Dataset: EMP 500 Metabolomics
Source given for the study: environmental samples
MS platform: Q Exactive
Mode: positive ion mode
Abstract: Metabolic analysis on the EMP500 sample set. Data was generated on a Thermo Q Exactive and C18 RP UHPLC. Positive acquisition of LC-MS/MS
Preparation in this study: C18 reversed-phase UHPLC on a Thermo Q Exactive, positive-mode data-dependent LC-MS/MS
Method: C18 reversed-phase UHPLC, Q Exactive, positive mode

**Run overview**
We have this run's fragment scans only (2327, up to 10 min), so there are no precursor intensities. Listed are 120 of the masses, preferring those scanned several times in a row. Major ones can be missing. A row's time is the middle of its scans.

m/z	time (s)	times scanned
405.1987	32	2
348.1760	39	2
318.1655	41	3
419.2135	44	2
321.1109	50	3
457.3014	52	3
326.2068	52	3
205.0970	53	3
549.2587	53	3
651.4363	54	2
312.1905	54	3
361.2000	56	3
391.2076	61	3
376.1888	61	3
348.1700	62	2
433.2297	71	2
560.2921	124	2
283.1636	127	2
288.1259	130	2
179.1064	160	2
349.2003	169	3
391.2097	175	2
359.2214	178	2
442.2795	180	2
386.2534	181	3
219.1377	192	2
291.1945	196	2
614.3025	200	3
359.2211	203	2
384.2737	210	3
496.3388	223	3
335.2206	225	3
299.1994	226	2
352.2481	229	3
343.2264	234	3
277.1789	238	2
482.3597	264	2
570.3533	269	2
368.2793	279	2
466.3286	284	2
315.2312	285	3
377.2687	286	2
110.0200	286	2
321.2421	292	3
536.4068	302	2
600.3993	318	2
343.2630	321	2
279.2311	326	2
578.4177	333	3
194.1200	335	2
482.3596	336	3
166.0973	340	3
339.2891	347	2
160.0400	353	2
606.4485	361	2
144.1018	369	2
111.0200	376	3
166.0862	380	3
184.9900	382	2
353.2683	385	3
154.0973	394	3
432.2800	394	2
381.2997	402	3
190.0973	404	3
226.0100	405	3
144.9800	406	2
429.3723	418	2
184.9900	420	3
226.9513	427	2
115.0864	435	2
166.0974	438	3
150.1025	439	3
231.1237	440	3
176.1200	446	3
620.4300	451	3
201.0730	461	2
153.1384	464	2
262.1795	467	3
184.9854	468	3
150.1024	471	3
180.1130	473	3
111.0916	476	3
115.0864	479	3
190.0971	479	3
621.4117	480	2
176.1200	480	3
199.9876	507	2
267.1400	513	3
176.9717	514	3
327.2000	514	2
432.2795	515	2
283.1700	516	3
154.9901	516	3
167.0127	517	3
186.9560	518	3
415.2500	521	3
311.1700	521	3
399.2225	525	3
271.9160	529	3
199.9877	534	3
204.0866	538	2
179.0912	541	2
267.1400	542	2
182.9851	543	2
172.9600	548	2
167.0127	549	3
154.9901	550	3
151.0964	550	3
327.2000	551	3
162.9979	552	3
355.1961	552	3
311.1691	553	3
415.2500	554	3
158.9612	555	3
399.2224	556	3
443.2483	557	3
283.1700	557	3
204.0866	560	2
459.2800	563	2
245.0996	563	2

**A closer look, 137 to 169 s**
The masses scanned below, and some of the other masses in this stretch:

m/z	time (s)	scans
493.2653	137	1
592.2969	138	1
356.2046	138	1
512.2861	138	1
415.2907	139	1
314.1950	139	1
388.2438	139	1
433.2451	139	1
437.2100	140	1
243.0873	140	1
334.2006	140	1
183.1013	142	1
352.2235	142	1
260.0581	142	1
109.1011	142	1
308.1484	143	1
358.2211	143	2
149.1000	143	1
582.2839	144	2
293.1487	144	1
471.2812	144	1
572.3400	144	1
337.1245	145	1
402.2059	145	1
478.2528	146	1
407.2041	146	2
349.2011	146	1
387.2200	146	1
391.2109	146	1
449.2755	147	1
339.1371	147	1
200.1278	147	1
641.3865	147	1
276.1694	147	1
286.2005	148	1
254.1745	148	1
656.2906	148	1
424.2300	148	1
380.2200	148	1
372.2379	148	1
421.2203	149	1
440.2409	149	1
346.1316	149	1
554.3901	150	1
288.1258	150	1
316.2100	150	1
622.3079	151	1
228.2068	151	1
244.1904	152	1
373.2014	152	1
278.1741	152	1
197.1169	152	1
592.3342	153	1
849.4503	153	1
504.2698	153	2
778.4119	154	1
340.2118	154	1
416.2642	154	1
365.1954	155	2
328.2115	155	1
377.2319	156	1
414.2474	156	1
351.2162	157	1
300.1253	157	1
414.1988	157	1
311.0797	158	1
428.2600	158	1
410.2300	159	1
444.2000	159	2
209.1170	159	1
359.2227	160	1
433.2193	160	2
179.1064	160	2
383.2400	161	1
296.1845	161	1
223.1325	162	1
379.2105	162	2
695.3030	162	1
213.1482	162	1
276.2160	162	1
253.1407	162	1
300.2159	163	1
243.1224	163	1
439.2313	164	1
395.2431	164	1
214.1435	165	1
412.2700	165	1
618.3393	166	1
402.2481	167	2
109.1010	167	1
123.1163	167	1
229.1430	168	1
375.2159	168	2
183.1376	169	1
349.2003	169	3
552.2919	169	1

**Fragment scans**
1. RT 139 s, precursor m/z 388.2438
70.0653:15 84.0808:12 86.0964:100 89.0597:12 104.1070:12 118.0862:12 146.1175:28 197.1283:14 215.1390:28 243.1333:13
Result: Assigned ions: 243.1333 C11H19N2O4+, 215.1390 C10H19N2O3+, 197.1283 C10H17N2O2+, 146.1175 C7H16NO2+, 86.0964 C5H12N+, 70.0653 C4H8N+. C18H34N3O6+; most likely C18H33N3O6 as [M+H]+. No structure assigned. Confidence 0.94. Class: Polypeptides.

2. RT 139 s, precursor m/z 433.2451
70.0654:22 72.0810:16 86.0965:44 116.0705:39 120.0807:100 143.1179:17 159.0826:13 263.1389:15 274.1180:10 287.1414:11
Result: Peaks explained: 120.0807 C8H10N+, 116.0705 C5H10NO2+, 86.0965 C5H12N+. C22H33N4O5+; most likely C22H32N4O5 as [M+H]+. No structure assigned. Confidence 0.95. Class: Polypeptides.
Chance of each structure for C22H32N4O5 [M+H]+:
CC(N)C(=O)NC(C(=O)NC(Cc1ccccc1)C(=O)N1CCCC1C(=O)O)C(C)C (in silico) (14%)
something else (86%)

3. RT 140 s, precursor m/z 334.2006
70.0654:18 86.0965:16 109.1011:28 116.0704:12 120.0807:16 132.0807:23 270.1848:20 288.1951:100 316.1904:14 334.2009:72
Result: Assigned ions: 288.1951 C18H26NO2+, 270.1848 C18H24NO+, 132.0807 C9H10N+, 109.1011 C8H13+, 86.0965 C5H12N+, 70.0654 C4H8N+. C19H28NO4+; most likely C19H27NO4 as [M+H]+. No structure assigned. Confidence 0.76.

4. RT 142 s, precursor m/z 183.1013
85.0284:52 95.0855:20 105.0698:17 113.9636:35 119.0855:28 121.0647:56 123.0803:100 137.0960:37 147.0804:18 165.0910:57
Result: Peaks explained: 165.0910 C10H13O2+, 123.0803 C8H11O+, 121.0647 C8H9O+, 85.0284 C4H5O2+. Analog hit: 3-hydroxy-4-decenoic acid | CCCCCC=CC(O)CC(=O)O | [M+H-H2O]+ | delta +13.9793 | +O -H2. Ion formula C10H15O3+. The link is tentative.

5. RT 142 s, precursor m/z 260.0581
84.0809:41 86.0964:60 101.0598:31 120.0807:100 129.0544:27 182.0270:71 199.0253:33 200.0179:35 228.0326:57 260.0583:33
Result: Ranked ion formulas (unconfirmed): C10H14NO5S+ 0.63. The first would be C10H13NO5S as [M+H]+. If C10H14NO5S+: peaks explained: 228.0326 C9H10NO4S+, 182.0270 C8H8NO2S+, 120.0807 C8H10N+, 84.0809 C5H10N+. Mass differences fit CH4O to 228.0326.

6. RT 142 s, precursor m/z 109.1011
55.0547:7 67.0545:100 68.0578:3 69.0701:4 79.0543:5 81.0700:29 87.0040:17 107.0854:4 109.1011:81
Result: Assigned product ions: 81.0700 C6H9+, 79.0543 C6H7+, 67.0545 C5H7+, 55.0547 C4H7+. The ion is C8H13+. Confidence 1.00.

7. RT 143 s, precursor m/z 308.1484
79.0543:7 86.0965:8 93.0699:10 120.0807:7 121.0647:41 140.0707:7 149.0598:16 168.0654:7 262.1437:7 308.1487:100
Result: Assigned product ions: 149.0598 C9H9O2+, 121.0647 C8H9O+, 93.0699 C7H9+, 86.0965 C5H12N+. C16H22NO5+; most likely C16H21NO5 as [M+H]+. No structure assigned. Confidence 0.70.

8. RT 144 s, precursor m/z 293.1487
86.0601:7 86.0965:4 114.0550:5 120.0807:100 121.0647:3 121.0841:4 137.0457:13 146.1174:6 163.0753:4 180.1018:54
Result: Assigned ions: 180.1018 C10H14NO2+, 146.1174 C7H16NO2+, 120.0807 C8H10N+, 86.0601 C4H8NO+. C15H21N2O4+; most likely C15H20N2O4 as [M+H]+. No structure assigned. Confidence 0.96. Class: Carboxylic acids and derivatives.
Chance of each structure for C15H20N2O4 [M+H]+:
COC(=O)C(Cc1ccccc1)NC(=O)C(C)NC(C)=O (in silico) (23%)
something else (77%)

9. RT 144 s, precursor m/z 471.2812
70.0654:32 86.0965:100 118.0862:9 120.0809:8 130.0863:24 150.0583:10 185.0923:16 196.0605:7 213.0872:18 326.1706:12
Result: C22H39N4O7+; most likely C22H38N4O7 as [M+H]+. No structure assigned. This scan alone may not settle the call. Confidence 0.89.

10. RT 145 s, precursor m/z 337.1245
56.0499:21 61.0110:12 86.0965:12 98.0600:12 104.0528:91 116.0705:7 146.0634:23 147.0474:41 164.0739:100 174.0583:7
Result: Fragment formulas: 164.0739 C6H14NO2S+, 147.0474 C6H11O2S+, 146.0634 C6H12NOS+, 104.0528 C4H10NS+, 98.0600 C5H8NO+, 56.0499 C3H6N+. C13H25N2O4S2+; most likely C13H24N2O4S2 as [M+H]+. No structure assigned. Confidence 0.97. Class: Carboxylic acids and derivatives.
Chance of each structure for C13H24N2O4S2 [M+H]+:
COC(=O)C(CCSC)NC(=O)C(CCSC)NC(C)=O (in silico) (20%)
something else (80%)

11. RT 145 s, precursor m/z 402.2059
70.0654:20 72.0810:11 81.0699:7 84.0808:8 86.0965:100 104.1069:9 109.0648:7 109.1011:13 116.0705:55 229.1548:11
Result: Ranked ion formulas (unconfirmed): C26H28NO3+ 0.75. If C26H28NO3+: fragments: 116.0705 C5H10NO2+, 109.1011 C8H13+, 86.0965 C5H12N+, 70.0654 C4H8N+.

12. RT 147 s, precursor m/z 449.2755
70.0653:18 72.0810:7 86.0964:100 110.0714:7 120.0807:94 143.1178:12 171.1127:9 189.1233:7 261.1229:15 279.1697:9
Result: Fragments: 120.0807 C8H10N+, 86.0964 C5H12N+, 70.0653 C4H8N+. C23H37N4O5+; most likely C23H36N4O5 as [M+H]+. No structure assigned. Confidence 0.94. Class: Polypeptides.

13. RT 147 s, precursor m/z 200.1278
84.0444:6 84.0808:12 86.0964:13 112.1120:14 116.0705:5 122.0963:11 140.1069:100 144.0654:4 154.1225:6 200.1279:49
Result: Peaks explained: 140.1069 C8H14NO+, 112.1120 C7H14N+, 86.0964 C5H12N+. The ion is C10H18NO3+. Confidence 0.99.

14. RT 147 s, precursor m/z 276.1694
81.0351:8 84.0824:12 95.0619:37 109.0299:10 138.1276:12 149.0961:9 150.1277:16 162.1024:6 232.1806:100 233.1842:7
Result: Assigned product ions: 232.1806 C14H22N3+, 150.1277 C10H16N+, 149.0961 C10H13O+, 138.1276 C9H16N+. The ion is C15H22N3O2+. Confidence 0.95.
Chance of each structure for C15H21N3O2 [M+H]+:
CCCCCc1cccn1C(Cc1cnc[nH]1)C(=O)O (in silico) (12%)
something else (88%)

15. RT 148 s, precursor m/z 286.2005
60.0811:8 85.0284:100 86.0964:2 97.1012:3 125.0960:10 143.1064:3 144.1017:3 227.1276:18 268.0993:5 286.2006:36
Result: The ion is C15H28NO4+. Confidence 1.00. Class: Fatty Acyls.

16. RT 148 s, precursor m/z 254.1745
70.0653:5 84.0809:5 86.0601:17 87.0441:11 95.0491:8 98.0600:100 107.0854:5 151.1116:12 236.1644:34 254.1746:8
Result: Fragments: 236.1644 C14H22NO2+, 98.0600 C5H8NO+. The ion is C14H24NO3+. Confidence 0.98.

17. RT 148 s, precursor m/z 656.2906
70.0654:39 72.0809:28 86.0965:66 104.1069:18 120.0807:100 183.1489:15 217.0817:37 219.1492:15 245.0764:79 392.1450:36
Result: Peaks explained: 245.0764 C9H13N2O6+, 120.0807 C8H10N+, 86.0965 C5H12N+. C32H42N5O10+; most likely C32H41N5O10 as [M+H]+. No structure assigned. Confidence 0.98. Class: Carboxylic acids and derivatives.
Chance of each structure for C32H41N5O10 [M+H]+:
CC(C)C(NC(=O)C(Cc1ccccc1)NC(=O)C(CCC(=O)O)NC(=O)C(N)CC(=O)O)C(=O)NC(Cc1ccccc1)C(=O)O (in silico) (22%)
something else (78%)

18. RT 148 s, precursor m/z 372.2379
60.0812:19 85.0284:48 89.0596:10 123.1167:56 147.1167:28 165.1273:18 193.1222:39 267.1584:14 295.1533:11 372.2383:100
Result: Fragment formulas: 193.1222 C12H17O2+, 123.1167 C9H15+, 85.0284 C4H5O2+. Fragments are those of a acylcarnitine. Mass fits CAR 12:2;O2, C19H33NO6, as [M+H]+. The places of the oxygens and of any double bond are not determined.

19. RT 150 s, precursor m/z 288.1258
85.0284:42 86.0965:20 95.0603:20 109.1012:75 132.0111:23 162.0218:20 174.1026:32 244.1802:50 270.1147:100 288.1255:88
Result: Assigned ions: 270.1147 C13H20NO3S+, 162.0218 C5H8NO3S+, 132.0111 C4H6NO2S+, 109.1012 C8H13+, 86.0965 C5H12N+, 85.0284 C4H5O2+. The ion is C13H22NO4S+. Confidence 0.99.

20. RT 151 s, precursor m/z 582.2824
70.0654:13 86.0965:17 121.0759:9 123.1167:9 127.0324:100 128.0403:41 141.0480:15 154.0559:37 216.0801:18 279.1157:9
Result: Ranked ion formulas (unconfirmed): C28H44N3O8S+ 0.18. By mass alone: 123.1167 C9H15+, 121.0759 C7H9N2+, 86.0965 C5H12N+, 70.0654 C4H8N+.

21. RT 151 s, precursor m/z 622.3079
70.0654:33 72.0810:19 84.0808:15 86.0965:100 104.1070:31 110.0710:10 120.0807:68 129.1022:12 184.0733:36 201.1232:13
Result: By mass alone: 120.0807 C8H10N+, 104.1070 C5H14NO+, 86.0965 C5H12N+, 72.0810 C4H10N+, 70.0654 C4H8N+. Often a marker: 120.0807 (phenylalanine immonium), 104.1070 (choline), 70.0654 (proline immonium); isomers are possible.

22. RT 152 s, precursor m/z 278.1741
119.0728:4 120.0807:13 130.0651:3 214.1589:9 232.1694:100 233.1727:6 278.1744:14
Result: C16H24NO3+; most likely C16H23NO3 as [M+H]+. No structure assigned. Confidence 1.00. Class: Carboxylic acids and derivatives.
Chance of each structure for C16H23NO3 [M+H]+:
CCCCCC(=O)CNC(Cc1ccccc1)C(=O)O (in silico) (18%)
something else (82%)

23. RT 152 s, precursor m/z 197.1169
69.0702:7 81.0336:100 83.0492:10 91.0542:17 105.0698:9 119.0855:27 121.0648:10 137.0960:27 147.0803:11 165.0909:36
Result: Assigned ions: 165.0909 C10H13O2+, 137.0960 C9H13O+, 119.0855 C9H11+, 81.0336 C5H5O+. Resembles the [M+H]+ spectrum of Methyl jasmonate (CCC=CCC1C(=O)CCC1CC(=O)OC, m/z 225.1485); the precursor differs by -C2H4. That gives C11H16O3 ([M+H]+). The formula is firmer than the structure.

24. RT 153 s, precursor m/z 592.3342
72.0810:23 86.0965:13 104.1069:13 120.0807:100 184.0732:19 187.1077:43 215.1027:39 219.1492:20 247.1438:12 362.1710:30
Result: Fragment formulas: 362.1710 C18H24N3O5+, 219.1492 C13H19N2O+, 215.1027 C9H15N2O4+, 187.1077 C8H15N2O3+, 120.0807 C8H10N+, 72.0810 C4H10N+. C29H46N5O8+; most likely C29H45N5O8 as [M+H]+. No structure assigned. Confidence 0.98.
Chance of each structure for C29H45N5O8 [M+H]+:
CCC(C)C(NC(=O)C(NC(=O)C(Cc1ccccc1)NC(=O)C(NC(=O)C(N)CC(=O)O)C(C)C)C(C)C)C(=O)O (in silico) (5%)
CC(C)CC(NC(=O)C(NC(=O)C(Cc1ccccc1)NC(=O)C(NC(=O)C(N)CC(=O)O)C(C)C)C(C)C)C(=O)O (in silico) (5%)
something else (90%)

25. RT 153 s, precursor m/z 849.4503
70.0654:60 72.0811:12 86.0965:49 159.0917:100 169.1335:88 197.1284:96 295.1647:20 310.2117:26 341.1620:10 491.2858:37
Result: Fragments: 310.2117 C16H28N3O3+, 197.1284 C10H17N2O2+, 169.1335 C9H17N2O+, 159.0917 C10H11N2+, 86.0965 C5H12N+, 70.0654 C4H8N+. C43H61N8O10+; most likely C43H60N8O10 as [M+H]+. No structure assigned. Confidence 0.94. Class: Polypeptides.

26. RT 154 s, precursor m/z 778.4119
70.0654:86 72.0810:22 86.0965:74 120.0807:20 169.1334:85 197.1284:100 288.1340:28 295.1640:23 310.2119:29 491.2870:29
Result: C40H56N7O9+; most likely C40H55N7O9 as [M+H]+. No structure assigned. This scan alone may not settle the call. Confidence 0.70.
Chance of each structure for C40H55N7O9 [M+H]+:
CCC(C)C(N)C(=O)NC(C(=O)NC(Cc1ccc(O)cc1)C(=O)N1CCCC1C(=O)NC(Cc1c[nH]c2ccccc12)C(=O)NC(C(=O)O)C(C)O)C(C)C (7%)
CC(C)CC(N)C(=O)NC(C(=O)NC(Cc1ccc(O)cc1)C(=O)N1CCCC1C(=O)NC(Cc1c[nH]c2ccccc12)C(=O)NC(C(=O)O)C(C)O)C(C)C (in silico) (3%)
something else (90%)

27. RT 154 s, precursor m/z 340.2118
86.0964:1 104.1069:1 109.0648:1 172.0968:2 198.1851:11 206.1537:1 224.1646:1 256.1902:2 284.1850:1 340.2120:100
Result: Fragment formulas: 198.1851 C12H24NO+, 172.0968 C8H14NO3+. Best ion formula, uncertain: C18H30NO5+. Confidence 0.84.
Chance of each structure for C18H26O5 [M+NH4]+:
Zeranol, CC1CCCC(O)CCCCCc2cc(O)cc(O)c2C(=O)O1 (10%)
something else (90%)

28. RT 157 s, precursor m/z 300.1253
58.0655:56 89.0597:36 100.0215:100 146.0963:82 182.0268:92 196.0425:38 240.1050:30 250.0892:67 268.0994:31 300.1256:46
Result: Ranked ion formulas (unconfirmed): C14H22NO4S+ 0.78. The first would be C14H21NO4S as [M+H]+. If C14H22NO4S+: peaks explained: 182.0268 C8H8NO2S+, 146.0963 C10H12N+, 100.0215 C4H6NS+. Mass differences fit CH4O to 268.0994, C2H4O2 to 240.1050.

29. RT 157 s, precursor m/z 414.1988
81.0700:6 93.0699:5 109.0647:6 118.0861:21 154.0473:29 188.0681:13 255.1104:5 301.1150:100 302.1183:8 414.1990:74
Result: By mass alone: 118.0861 C5H12NO2+, 93.0699 C7H9+, 81.0700 C6H9+.

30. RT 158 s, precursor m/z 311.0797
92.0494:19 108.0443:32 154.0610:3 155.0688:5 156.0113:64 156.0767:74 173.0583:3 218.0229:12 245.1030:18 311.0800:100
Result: Peaks explained: 156.0767 C6H10N3O2+, 156.0113 C6H6NO2S+, 108.0443 C6H6NO+, 92.0494 C6H6N+. [M+H]+ of Sulfadimethoxine (C12H14N4O4S); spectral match. COc1cc(NS(=O)(=O)c2ccc(N)cc2)nc(OC)n1 The isomer Sulfadoxine (COc1ncnc(NS(=O)(=O)c2ccc(N)cc2)c1OC) fits about as well. Belongs to Benzenoids / Benzene and substituted derivatives.

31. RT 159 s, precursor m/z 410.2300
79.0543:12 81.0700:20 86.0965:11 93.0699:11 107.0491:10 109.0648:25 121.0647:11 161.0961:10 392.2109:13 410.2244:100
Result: Peaks explained: 109.0648 C7H9O+, 81.0700 C6H9+, 79.0543 C6H7+. [M+H]+ of LPC 10:1, C18H36NO7P (rule-based lipid annotation).

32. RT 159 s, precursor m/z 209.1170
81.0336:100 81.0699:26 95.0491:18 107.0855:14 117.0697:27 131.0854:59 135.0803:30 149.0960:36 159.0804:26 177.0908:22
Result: Peaks explained: 149.0960 C10H13O+, 131.0854 C10H11+, 81.0336 C5H5O+. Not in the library, but it fragments like Methyl jasmonate (CCC=CCC1C(=O)CCC1CC(=O)OC) offset by -16.0313 = -CH4. So [M+H]+ of C12H16O3. The scaffold is a hypothesis.

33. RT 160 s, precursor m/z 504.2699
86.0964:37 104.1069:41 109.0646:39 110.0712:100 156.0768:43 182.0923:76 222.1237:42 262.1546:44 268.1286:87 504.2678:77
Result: Fragments: 268.1286 C12H18N3O4+, 182.0923 C8H12N3O2+, 110.0712 C5H8N3+. Best ion formula, uncertain: C26H38N3O7+. Confidence 0.56.

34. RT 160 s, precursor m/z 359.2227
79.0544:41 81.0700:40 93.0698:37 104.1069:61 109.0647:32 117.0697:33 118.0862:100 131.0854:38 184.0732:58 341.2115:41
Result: Mass differences fit H2O to 341.2115. By mass alone: 131.0854 C10H11+, 118.0862 C5H12NO2+, 104.1069 C5H14NO+, 81.0700 C6H9+, 79.0544 C6H7+. Often a marker: 104.1069 (choline); isomers are possible.

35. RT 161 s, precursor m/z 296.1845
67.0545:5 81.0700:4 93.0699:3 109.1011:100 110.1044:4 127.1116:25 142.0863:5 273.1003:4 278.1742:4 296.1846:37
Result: The ion is C16H26NO4+. Confidence 1.00.

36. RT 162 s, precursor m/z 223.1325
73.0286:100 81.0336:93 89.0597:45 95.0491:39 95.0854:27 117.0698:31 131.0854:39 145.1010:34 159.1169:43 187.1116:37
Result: Assigned product ions: 81.0336 C5H5O+, 73.0286 C3H5O2+. The ion is C13H19O3+. Confidence 1.00.

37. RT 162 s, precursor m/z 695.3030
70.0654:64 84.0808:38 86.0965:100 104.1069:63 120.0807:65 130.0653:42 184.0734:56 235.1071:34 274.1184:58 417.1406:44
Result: By mass alone: 130.0653 C9H8N+, 120.0807 C8H10N+, 104.1069 C5H14NO+, 86.0965 C5H12N+, 70.0654 C4H8N+. Often a marker: 130.0653 (indole methylene), 120.0807 (phenylalanine immonium), 104.1069 (choline); isomers are possible.

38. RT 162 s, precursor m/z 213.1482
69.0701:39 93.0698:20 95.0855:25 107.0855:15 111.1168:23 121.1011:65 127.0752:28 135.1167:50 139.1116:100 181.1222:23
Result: Fragment formulas: 139.1116 C9H15O+, 121.1011 C9H13+. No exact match. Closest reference: Methyl jasmonate, CCC=CCC1C(=O)CCC1CC(=O)OC ([M+H]+ 225.1485), shifted by -12.0000 (-C). Likely C12H20O3, observed as [M+H]+. The link is tentative.

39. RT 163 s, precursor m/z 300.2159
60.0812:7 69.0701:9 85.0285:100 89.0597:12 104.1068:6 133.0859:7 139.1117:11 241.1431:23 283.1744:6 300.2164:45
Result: Assigned product ions: 241.1431 C13H21O4+, 85.0285 C4H5O2+. Level 3: CAR 9:1 | C16H29NO4 | [M+H]+.

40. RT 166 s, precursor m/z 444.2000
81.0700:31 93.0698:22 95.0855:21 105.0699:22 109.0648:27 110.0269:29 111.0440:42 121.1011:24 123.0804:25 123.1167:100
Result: Ranked ion formulas (unconfirmed): C24H30NO7+ 0.59. If C24H30NO7+: assigned product ions: 123.1167 C9H15+, 111.0440 C6H7O2+.

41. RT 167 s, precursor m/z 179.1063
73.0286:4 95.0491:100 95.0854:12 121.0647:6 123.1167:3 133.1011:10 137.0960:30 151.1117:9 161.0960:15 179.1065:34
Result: Assigned ions: 161.0960 C11H13O+, 137.0960 C9H13O+, 95.0491 C6H7O+. The ion is C11H15O2+. Confidence 1.00.

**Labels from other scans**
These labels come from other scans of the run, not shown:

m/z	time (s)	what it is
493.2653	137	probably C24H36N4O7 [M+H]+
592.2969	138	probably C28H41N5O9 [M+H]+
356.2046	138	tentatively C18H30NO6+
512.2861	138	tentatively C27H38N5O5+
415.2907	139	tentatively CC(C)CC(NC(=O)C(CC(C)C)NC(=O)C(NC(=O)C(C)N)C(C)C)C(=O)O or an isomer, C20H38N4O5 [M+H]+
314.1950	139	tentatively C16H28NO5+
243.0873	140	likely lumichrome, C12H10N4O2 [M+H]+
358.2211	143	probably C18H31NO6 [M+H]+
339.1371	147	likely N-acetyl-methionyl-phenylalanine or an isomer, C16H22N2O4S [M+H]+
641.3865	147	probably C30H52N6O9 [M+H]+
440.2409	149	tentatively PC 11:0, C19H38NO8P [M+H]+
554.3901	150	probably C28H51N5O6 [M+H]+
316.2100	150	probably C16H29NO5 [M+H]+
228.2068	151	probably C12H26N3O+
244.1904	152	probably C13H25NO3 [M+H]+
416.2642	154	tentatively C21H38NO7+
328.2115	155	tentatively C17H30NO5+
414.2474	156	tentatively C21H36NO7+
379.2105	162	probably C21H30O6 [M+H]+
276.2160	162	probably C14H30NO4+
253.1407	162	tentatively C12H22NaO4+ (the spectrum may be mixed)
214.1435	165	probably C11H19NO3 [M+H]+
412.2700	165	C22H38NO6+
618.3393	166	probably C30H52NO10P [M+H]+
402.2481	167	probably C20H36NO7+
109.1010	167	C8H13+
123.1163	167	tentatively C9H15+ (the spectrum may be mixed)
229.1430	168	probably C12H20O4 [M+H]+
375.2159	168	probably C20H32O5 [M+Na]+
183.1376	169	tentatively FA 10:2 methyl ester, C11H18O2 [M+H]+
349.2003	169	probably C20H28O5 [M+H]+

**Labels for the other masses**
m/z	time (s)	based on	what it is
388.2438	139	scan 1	probably C18H33N3O6 [M+H]+
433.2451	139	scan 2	probably C22H32N4O5 [M+H]+
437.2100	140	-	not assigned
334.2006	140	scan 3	probably C19H27NO4 [M+H]+
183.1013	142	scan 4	C10H15O3+
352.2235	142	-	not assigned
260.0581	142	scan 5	not assigned
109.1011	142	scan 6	C8H13+
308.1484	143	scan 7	probably C16H21NO5 [M+H]+
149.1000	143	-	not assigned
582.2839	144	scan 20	not assigned
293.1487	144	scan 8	probably C15H20N2O4 [M+H]+
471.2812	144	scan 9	probably C22H38N4O7 [M+H]+
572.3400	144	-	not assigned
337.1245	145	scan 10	probably C13H24N2O4S2 [M+H]+
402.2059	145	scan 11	not assigned
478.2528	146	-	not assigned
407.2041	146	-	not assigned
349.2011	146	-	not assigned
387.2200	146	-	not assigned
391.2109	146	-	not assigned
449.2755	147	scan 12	probably C23H36N4O5 [M+H]+
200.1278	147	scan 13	C10H18NO3+
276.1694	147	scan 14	C15H22N3O2+
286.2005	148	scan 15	C15H28NO4+
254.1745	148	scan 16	C14H24NO3+
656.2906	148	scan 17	probably C32H41N5O10 [M+H]+
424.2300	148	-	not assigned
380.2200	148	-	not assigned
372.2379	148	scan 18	CAR 12:2;O2, C19H33NO6 [M+H]+
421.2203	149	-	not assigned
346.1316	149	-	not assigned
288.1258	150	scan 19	C13H22NO4S+
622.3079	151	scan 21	not assigned
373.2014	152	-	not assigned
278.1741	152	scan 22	probably C16H23NO3 [M+H]+
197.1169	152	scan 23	probably C11H16O3 [M+H]+
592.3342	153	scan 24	probably C29H45N5O8 [M+H]+
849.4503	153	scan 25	probably C43H60N8O10 [M+H]+
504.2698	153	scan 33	tentatively C26H38N3O7+
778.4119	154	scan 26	probably C40H55N7O9 [M+H]+
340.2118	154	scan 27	tentatively C18H30NO5+
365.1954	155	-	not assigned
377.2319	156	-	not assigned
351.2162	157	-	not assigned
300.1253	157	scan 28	not assigned
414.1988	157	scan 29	not assigned
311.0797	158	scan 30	putatively Sulfadimethoxine or an isomer, C12H14N4O4S [M+H]+, often an added standard
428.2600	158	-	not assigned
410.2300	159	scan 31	LPC 10:1, C18H36NO7P [M+H]+
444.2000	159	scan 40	not assigned
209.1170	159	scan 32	probably C12H16O3 [M+H]+
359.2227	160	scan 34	not assigned
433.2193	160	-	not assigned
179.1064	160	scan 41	C11H15O2+
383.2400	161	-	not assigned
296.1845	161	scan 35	C16H26NO4+
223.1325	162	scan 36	C13H19O3+
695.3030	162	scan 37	not assigned
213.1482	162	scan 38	probably C12H20O3 [M+H]+
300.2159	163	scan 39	CAR 9:1, C16H29NO4 [M+H]+
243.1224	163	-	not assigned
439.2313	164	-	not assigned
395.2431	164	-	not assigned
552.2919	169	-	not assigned